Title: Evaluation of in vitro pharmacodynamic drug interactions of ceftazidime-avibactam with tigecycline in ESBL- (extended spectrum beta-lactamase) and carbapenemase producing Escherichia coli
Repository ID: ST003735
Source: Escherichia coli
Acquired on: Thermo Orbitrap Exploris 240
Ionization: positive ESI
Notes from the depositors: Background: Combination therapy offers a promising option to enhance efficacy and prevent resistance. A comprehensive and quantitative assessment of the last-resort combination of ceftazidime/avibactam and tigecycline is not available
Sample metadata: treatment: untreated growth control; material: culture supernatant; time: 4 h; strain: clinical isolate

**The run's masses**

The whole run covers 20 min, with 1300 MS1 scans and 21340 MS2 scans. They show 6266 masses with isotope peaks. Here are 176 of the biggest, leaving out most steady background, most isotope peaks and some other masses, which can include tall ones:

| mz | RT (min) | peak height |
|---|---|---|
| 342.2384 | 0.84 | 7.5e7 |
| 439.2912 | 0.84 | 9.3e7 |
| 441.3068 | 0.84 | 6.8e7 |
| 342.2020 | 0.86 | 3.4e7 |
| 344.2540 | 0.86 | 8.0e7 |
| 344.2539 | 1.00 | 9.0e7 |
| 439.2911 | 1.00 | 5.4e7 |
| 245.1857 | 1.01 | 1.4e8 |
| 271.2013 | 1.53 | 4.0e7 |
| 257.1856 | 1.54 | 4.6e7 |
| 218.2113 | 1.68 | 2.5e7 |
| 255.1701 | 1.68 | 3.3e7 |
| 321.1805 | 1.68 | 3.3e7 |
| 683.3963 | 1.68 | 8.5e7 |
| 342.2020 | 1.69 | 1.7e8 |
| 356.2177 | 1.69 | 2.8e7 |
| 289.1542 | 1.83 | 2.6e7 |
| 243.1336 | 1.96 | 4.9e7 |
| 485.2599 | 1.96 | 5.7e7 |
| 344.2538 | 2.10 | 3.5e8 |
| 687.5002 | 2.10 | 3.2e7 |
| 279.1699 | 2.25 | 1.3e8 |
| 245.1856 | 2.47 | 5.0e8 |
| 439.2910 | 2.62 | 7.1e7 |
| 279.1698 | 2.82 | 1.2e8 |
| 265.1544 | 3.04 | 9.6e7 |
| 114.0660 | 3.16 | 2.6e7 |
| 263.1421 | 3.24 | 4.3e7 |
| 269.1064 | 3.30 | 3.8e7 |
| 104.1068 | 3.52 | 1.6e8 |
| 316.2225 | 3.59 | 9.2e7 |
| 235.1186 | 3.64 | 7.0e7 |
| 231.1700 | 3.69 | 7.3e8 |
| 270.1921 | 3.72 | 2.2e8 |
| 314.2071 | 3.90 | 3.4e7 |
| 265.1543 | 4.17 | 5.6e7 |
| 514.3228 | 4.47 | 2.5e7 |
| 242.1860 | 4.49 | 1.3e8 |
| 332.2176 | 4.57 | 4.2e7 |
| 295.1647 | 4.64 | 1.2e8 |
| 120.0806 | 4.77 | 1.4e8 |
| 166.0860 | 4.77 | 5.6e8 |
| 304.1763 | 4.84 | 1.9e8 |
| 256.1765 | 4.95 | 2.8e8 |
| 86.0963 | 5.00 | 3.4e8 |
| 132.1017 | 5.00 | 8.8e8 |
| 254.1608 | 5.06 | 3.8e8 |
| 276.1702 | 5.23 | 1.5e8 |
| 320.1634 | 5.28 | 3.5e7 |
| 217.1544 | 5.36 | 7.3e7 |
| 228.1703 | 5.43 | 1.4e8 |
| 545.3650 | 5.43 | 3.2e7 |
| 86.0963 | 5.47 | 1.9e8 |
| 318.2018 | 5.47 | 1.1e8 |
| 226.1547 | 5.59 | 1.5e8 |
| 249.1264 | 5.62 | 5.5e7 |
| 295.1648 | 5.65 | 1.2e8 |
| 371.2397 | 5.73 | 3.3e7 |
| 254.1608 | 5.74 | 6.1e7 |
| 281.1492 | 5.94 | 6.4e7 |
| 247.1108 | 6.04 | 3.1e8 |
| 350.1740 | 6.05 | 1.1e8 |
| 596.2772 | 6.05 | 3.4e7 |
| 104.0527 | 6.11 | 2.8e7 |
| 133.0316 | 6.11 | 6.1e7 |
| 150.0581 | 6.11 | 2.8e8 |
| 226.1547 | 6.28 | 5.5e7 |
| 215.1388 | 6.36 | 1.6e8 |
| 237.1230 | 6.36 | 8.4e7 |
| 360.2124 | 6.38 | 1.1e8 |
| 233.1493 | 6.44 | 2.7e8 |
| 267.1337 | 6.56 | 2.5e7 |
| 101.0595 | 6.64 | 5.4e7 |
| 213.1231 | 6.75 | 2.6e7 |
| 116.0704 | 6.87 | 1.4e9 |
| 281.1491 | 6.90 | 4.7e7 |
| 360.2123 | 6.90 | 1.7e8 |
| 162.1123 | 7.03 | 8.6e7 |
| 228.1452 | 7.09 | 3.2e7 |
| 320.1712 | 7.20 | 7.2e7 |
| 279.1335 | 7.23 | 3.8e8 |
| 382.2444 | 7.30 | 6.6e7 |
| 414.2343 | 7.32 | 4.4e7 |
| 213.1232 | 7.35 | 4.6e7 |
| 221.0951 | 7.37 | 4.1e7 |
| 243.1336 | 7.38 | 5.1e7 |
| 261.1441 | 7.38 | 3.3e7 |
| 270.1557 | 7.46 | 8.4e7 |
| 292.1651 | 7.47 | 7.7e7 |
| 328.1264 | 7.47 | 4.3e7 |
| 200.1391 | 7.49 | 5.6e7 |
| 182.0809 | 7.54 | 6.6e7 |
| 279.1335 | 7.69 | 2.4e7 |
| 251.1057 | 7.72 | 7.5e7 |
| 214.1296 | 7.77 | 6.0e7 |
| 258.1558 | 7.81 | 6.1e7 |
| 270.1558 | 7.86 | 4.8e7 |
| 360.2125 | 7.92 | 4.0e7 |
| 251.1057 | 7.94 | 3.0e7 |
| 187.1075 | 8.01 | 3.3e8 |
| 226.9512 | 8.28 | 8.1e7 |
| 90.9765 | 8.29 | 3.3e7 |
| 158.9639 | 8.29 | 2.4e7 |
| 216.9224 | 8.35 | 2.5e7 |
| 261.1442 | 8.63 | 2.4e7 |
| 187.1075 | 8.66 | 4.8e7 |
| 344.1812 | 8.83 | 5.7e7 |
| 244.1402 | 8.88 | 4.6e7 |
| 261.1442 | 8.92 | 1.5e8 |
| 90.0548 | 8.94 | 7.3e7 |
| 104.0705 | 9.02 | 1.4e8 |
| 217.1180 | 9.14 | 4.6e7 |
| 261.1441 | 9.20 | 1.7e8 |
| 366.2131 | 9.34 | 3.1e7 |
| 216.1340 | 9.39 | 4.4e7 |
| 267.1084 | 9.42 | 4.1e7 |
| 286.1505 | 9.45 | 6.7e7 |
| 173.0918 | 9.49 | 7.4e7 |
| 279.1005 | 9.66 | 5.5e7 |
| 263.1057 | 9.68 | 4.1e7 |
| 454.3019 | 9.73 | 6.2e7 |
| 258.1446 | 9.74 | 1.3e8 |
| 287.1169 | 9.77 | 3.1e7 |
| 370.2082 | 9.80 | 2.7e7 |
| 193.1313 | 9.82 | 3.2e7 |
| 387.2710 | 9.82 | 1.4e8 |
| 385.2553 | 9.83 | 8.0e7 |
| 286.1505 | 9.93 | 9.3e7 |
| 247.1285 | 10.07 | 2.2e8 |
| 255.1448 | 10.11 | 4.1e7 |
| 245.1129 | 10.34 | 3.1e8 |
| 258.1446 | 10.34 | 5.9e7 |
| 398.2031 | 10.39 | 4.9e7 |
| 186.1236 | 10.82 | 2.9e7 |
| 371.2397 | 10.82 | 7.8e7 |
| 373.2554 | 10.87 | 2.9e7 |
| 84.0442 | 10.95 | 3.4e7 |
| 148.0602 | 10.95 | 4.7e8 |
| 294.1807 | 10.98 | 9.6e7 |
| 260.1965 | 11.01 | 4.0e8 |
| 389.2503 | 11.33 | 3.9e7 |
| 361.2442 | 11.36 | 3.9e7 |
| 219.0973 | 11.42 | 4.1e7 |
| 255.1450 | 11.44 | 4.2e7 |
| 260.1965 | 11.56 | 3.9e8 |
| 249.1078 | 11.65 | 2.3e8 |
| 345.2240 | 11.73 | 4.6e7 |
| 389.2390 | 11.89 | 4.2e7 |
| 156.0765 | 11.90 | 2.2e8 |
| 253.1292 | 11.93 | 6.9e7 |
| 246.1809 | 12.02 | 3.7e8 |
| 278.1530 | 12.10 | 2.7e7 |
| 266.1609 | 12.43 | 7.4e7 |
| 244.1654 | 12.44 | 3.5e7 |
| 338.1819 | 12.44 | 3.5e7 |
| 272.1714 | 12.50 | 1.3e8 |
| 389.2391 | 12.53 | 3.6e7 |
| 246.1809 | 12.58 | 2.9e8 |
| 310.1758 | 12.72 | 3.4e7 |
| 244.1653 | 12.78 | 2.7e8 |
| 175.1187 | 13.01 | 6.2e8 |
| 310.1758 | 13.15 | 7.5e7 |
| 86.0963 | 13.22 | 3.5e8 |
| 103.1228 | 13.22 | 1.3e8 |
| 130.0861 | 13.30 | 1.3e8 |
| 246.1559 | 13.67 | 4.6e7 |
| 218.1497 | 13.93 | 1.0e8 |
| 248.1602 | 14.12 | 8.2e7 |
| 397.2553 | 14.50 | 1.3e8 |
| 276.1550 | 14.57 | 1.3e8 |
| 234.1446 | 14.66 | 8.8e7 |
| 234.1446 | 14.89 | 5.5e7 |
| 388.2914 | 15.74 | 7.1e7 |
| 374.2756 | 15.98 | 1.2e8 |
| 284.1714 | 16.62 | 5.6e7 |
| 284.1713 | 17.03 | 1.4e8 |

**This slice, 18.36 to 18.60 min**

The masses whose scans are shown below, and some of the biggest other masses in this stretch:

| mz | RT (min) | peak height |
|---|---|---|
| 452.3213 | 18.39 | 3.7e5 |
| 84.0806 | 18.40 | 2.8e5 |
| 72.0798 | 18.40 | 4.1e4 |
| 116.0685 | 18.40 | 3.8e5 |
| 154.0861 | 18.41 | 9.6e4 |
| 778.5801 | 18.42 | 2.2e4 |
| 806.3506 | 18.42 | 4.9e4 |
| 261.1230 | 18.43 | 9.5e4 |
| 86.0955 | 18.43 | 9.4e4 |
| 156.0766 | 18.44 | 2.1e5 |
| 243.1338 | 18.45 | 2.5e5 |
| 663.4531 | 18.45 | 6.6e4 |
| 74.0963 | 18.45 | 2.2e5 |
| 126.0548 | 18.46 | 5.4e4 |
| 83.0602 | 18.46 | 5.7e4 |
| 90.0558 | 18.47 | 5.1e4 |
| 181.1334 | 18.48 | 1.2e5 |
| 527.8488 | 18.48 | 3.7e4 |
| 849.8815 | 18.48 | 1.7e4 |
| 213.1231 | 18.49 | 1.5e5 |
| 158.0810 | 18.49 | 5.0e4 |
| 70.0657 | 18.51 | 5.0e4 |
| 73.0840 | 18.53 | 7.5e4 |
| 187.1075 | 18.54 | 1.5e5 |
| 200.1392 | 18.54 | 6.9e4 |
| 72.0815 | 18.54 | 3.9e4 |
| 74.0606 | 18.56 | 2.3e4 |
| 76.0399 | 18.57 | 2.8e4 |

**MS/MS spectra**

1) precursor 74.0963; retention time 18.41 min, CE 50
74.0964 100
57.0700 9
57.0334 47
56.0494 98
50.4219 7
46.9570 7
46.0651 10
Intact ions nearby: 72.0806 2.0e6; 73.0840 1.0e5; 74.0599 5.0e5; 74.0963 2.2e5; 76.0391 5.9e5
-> C4H12N+; most likely C4H11N as [M+H]+. No structure assigned. The spectrum may be mixed.

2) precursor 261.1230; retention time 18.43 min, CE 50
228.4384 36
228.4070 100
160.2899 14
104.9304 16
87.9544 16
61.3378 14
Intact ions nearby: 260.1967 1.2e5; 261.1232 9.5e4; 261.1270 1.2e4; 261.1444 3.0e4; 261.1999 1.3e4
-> The ion is C14H17N2O3+. This scan alone may not settle the call. Much of the strong signal is not assigned to this ion.

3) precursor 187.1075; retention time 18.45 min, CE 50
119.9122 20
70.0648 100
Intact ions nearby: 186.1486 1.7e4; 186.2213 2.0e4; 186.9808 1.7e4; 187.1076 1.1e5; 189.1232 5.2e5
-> C8H15N2O3+; most likely C8H14N2O3 as [M+H]+. No structure assigned. This scan alone may not settle the call. (p = 0.72).
Annotated peaks:
70.0648: C4H8N+ loss of C4H7NO3
Ranked candidates for C8H14N2O3 [M+H]+:
Alanyl-proline, CC(N)C(=O)N1CCCC1C(=O)O 10%
Methyl prolylglycinate, COC(=O)CNC(=O)C1CCCN1 6%
something else 84%

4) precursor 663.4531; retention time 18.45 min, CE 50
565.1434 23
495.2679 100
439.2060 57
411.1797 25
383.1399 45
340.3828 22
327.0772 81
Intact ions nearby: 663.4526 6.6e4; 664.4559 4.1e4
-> The ion is C42H64O4P+. This scan alone may not settle the call.

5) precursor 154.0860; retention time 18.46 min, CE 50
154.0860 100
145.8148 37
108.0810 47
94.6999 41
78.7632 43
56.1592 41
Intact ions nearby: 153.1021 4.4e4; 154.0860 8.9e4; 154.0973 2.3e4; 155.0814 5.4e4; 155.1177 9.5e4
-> The ion is C8H12NO2+. This scan alone may not settle the call. Much of the strong signal is not assigned to this ion.

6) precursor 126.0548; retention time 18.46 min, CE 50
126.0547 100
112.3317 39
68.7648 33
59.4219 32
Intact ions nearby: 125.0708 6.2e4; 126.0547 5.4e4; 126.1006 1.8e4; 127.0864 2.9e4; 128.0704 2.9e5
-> The ion is C6H8NO2+. This scan alone may not settle the call.

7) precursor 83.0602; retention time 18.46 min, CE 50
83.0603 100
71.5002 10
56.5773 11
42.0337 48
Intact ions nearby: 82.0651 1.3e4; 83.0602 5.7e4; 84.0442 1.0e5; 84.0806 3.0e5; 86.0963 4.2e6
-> The ion is C4H7N2+. This scan alone may not settle the call. (p = 0.98).
Annotated peaks:
42.0337: C2H4N+ loss of C2H3N
83.0603: precursor

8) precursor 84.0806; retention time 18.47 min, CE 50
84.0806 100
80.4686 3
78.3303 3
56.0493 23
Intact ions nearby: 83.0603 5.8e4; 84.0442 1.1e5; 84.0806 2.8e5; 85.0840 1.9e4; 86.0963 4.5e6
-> The ion is C5H10N+. This scan alone may not settle the call. (p = 0.98).
Annotated peaks:
56.0493: C3H6N+ loss of C2H4
84.0806: precursor
Ranked candidates for C5H11NO [M+H-H2O]+:
Prolinol, OCC1CCCN1 16%
something else 84%

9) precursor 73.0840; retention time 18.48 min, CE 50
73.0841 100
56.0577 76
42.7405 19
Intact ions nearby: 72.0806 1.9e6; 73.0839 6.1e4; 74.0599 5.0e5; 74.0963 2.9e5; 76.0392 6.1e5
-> The ion is C4H10N+. The selected precursor is its M+1 isotope peak.

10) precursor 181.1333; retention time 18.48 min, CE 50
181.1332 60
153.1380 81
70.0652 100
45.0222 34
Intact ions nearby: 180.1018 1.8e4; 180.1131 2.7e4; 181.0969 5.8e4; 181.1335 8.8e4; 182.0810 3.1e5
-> The ion is C10H17N2O+. (p = 0.99).
Annotated peaks:
70.0652: C4H8N+ loss of C6H9NO
153.1380: C9H17N2+ loss of CO
181.1332: precursor

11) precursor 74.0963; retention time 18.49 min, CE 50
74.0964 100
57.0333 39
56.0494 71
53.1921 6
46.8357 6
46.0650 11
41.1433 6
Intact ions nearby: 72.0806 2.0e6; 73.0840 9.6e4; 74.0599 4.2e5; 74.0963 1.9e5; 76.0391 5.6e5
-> C4H12N+; most likely C4H11N as [M+H]+. No structure assigned. The spectrum may be mixed.

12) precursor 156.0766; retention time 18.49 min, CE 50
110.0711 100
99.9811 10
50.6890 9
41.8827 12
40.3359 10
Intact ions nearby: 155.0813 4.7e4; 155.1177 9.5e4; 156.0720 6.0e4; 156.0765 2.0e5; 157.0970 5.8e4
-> C6H10N3O2+; most likely C6H9N3O2 as [M+H]+. No structure assigned. This scan alone may not settle the call. (p = 0.78).
Annotated peaks:
110.0711: C5H8N3+ loss of CH2O2
Ranked candidates for C6H9N3O2 [M+H]+:
histidine, NC(Cc1c[nH]cn1)C(=O)O 33%
[1-amino-2-(1H-imidazol-2-yl)ethyl] formate, NC(Cc1ncc[nH]1)OC=O 4%
something else 63%

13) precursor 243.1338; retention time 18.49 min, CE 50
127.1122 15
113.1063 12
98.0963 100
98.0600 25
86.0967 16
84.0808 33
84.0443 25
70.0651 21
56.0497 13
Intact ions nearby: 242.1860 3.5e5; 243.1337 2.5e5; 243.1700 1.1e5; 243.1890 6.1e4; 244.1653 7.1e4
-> The ion is C11H19N2O4+. (p = 0.99).
Annotated peaks:
56.0497: C3H6N+ loss of C8H13NO4
70.0651: C4H8N+ loss of C7H11NO4
84.0443: C4H6NO+ loss of C7H13NO3
84.0808: C5H10N+ loss of C6H9NO4
86.0967: C5H12N+ loss of C6H7NO4
98.0600: C5H8NO+ loss of C6H11NO3
98.0963: C6H12N+ loss of C5H7NO4
113.1063: C6H13N2+ loss of C5H6O4
127.1122: C8H15O+ loss of C3H4N2O3

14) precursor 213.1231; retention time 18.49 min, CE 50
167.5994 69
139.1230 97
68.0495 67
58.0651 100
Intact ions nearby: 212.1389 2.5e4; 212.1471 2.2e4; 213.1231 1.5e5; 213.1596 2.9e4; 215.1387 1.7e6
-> Best ion formula, uncertain: C10H17N2O3+. (p = 0.57).
Annotated peaks:
58.0651: C3H8N+ loss of C7H9NO3
68.0495: C4H6N+ loss of C6H11NO3
139.1230: C8H15N2+ loss of C2H2O3

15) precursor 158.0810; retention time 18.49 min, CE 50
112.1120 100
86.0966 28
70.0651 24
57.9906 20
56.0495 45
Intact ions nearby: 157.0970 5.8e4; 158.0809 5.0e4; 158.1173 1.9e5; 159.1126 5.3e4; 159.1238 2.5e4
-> C7H12NO3+; most likely C7H11NO3 as [M+H]+. No structure assigned. The spectrum may be mixed.

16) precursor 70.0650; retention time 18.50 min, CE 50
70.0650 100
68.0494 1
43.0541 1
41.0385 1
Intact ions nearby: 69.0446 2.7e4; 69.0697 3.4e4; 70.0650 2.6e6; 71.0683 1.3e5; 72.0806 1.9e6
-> The ion is C4H8N+. (p = 0.99).
Annotated peaks:
41.0385: C3H5+ loss of CH3N
43.0541: C3H7+ loss of HCN
70.0650: precursor

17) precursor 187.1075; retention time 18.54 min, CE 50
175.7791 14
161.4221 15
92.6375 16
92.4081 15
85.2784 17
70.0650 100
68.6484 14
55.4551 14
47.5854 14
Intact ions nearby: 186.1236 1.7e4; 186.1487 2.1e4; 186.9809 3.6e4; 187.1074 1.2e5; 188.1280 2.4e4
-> The ion is C8H15N2O3+. This scan alone may not settle the call. Much of the strong signal is not assigned to this ion.

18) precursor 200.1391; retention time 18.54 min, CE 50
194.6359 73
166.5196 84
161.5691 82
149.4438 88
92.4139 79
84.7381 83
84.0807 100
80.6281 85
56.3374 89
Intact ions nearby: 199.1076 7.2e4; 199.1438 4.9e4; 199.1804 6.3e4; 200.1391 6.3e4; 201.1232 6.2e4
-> The ion is C9H18N3O2+. This scan alone may not settle the call. Much of the strong signal is not assigned to this ion.

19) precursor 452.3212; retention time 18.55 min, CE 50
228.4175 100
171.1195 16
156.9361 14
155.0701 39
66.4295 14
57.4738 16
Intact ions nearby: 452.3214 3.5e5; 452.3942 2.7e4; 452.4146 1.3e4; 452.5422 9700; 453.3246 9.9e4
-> Best ion formula, uncertain: C22H46NO8+. Much of the strong signal is not assigned to this ion.

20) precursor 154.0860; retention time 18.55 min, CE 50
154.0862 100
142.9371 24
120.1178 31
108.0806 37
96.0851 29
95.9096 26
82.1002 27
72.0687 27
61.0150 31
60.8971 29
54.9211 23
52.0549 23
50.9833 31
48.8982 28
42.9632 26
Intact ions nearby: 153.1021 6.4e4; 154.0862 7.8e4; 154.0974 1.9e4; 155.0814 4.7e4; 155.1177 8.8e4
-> The ion is C8H12NO2+. Much of the strong signal is not assigned to this ion.

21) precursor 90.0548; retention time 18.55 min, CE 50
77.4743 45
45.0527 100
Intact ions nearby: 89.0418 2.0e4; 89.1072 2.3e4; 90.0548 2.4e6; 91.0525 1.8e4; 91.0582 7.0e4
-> The ion is C3H8NO2+. This scan alone may not settle the call. Much of the strong signal is not assigned to this ion.

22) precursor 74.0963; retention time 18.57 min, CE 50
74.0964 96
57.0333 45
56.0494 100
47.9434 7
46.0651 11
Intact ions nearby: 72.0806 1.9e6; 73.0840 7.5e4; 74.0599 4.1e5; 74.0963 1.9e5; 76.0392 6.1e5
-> Best ion formula, uncertain: C4H12N+. The spectrum may be mixed.

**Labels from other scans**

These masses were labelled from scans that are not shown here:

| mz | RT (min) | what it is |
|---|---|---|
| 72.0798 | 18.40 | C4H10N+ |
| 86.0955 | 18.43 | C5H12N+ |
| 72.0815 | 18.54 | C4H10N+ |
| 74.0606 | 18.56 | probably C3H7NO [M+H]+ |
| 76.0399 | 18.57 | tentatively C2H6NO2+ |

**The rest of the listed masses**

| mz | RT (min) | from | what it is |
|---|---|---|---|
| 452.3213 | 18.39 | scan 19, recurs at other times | tentatively C22H46NO8+ (the spectrum may be mixed) (perhaps background, or a peak's tail) |
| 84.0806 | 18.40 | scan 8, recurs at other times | probably C5H10N+ (perhaps background, or a peak's tail) |
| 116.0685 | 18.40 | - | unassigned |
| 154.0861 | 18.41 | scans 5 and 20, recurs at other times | probably C8H12NO2+ (the spectrum may be mixed) (perhaps background, or a peak's tail) |
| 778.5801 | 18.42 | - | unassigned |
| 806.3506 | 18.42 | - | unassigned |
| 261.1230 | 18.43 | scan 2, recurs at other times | probably C14H17N2O3+ (the spectrum may be mixed) (perhaps background, or a peak's tail) |
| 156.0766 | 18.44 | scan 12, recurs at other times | probably C6H9N3O2 [M+H]+ (perhaps background, or a peak's tail) |
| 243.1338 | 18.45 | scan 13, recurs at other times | C11H19N2O4+ (perhaps background, or a peak's tail) |
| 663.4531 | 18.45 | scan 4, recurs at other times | probably C42H64O4P+ (perhaps background, or a peak's tail) |
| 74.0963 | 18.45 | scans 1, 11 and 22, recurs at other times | probably C4H11N [M+H]+ (the spectrum may be mixed) (perhaps background, or a peak's tail) |
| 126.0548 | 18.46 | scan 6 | probably C6H8NO2+ |
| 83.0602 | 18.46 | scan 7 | probably C4H7N2+ |
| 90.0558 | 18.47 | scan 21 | probably C3H8NO2+ (the spectrum may be mixed) |
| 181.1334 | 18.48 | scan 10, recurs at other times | C10H17N2O+ (perhaps background, or a peak's tail) |
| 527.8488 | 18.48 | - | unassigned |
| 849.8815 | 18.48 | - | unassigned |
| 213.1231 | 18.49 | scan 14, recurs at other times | tentatively C10H17N2O3+ (perhaps background, or a peak's tail) |
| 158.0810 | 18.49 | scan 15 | probably C7H11NO3 [M+H]+ (the spectrum may be mixed) |
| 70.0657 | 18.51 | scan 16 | C4H8N+ |
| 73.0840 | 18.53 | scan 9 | perhaps an isotope peak of C4H10N+ |
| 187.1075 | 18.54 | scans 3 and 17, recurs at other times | probably C8H14N2O3 [M+H]+ (perhaps background, or a peak's tail) |
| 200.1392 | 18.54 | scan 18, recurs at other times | probably C9H18N3O2+ (the spectrum may be mixed) (perhaps background, or a peak's tail) |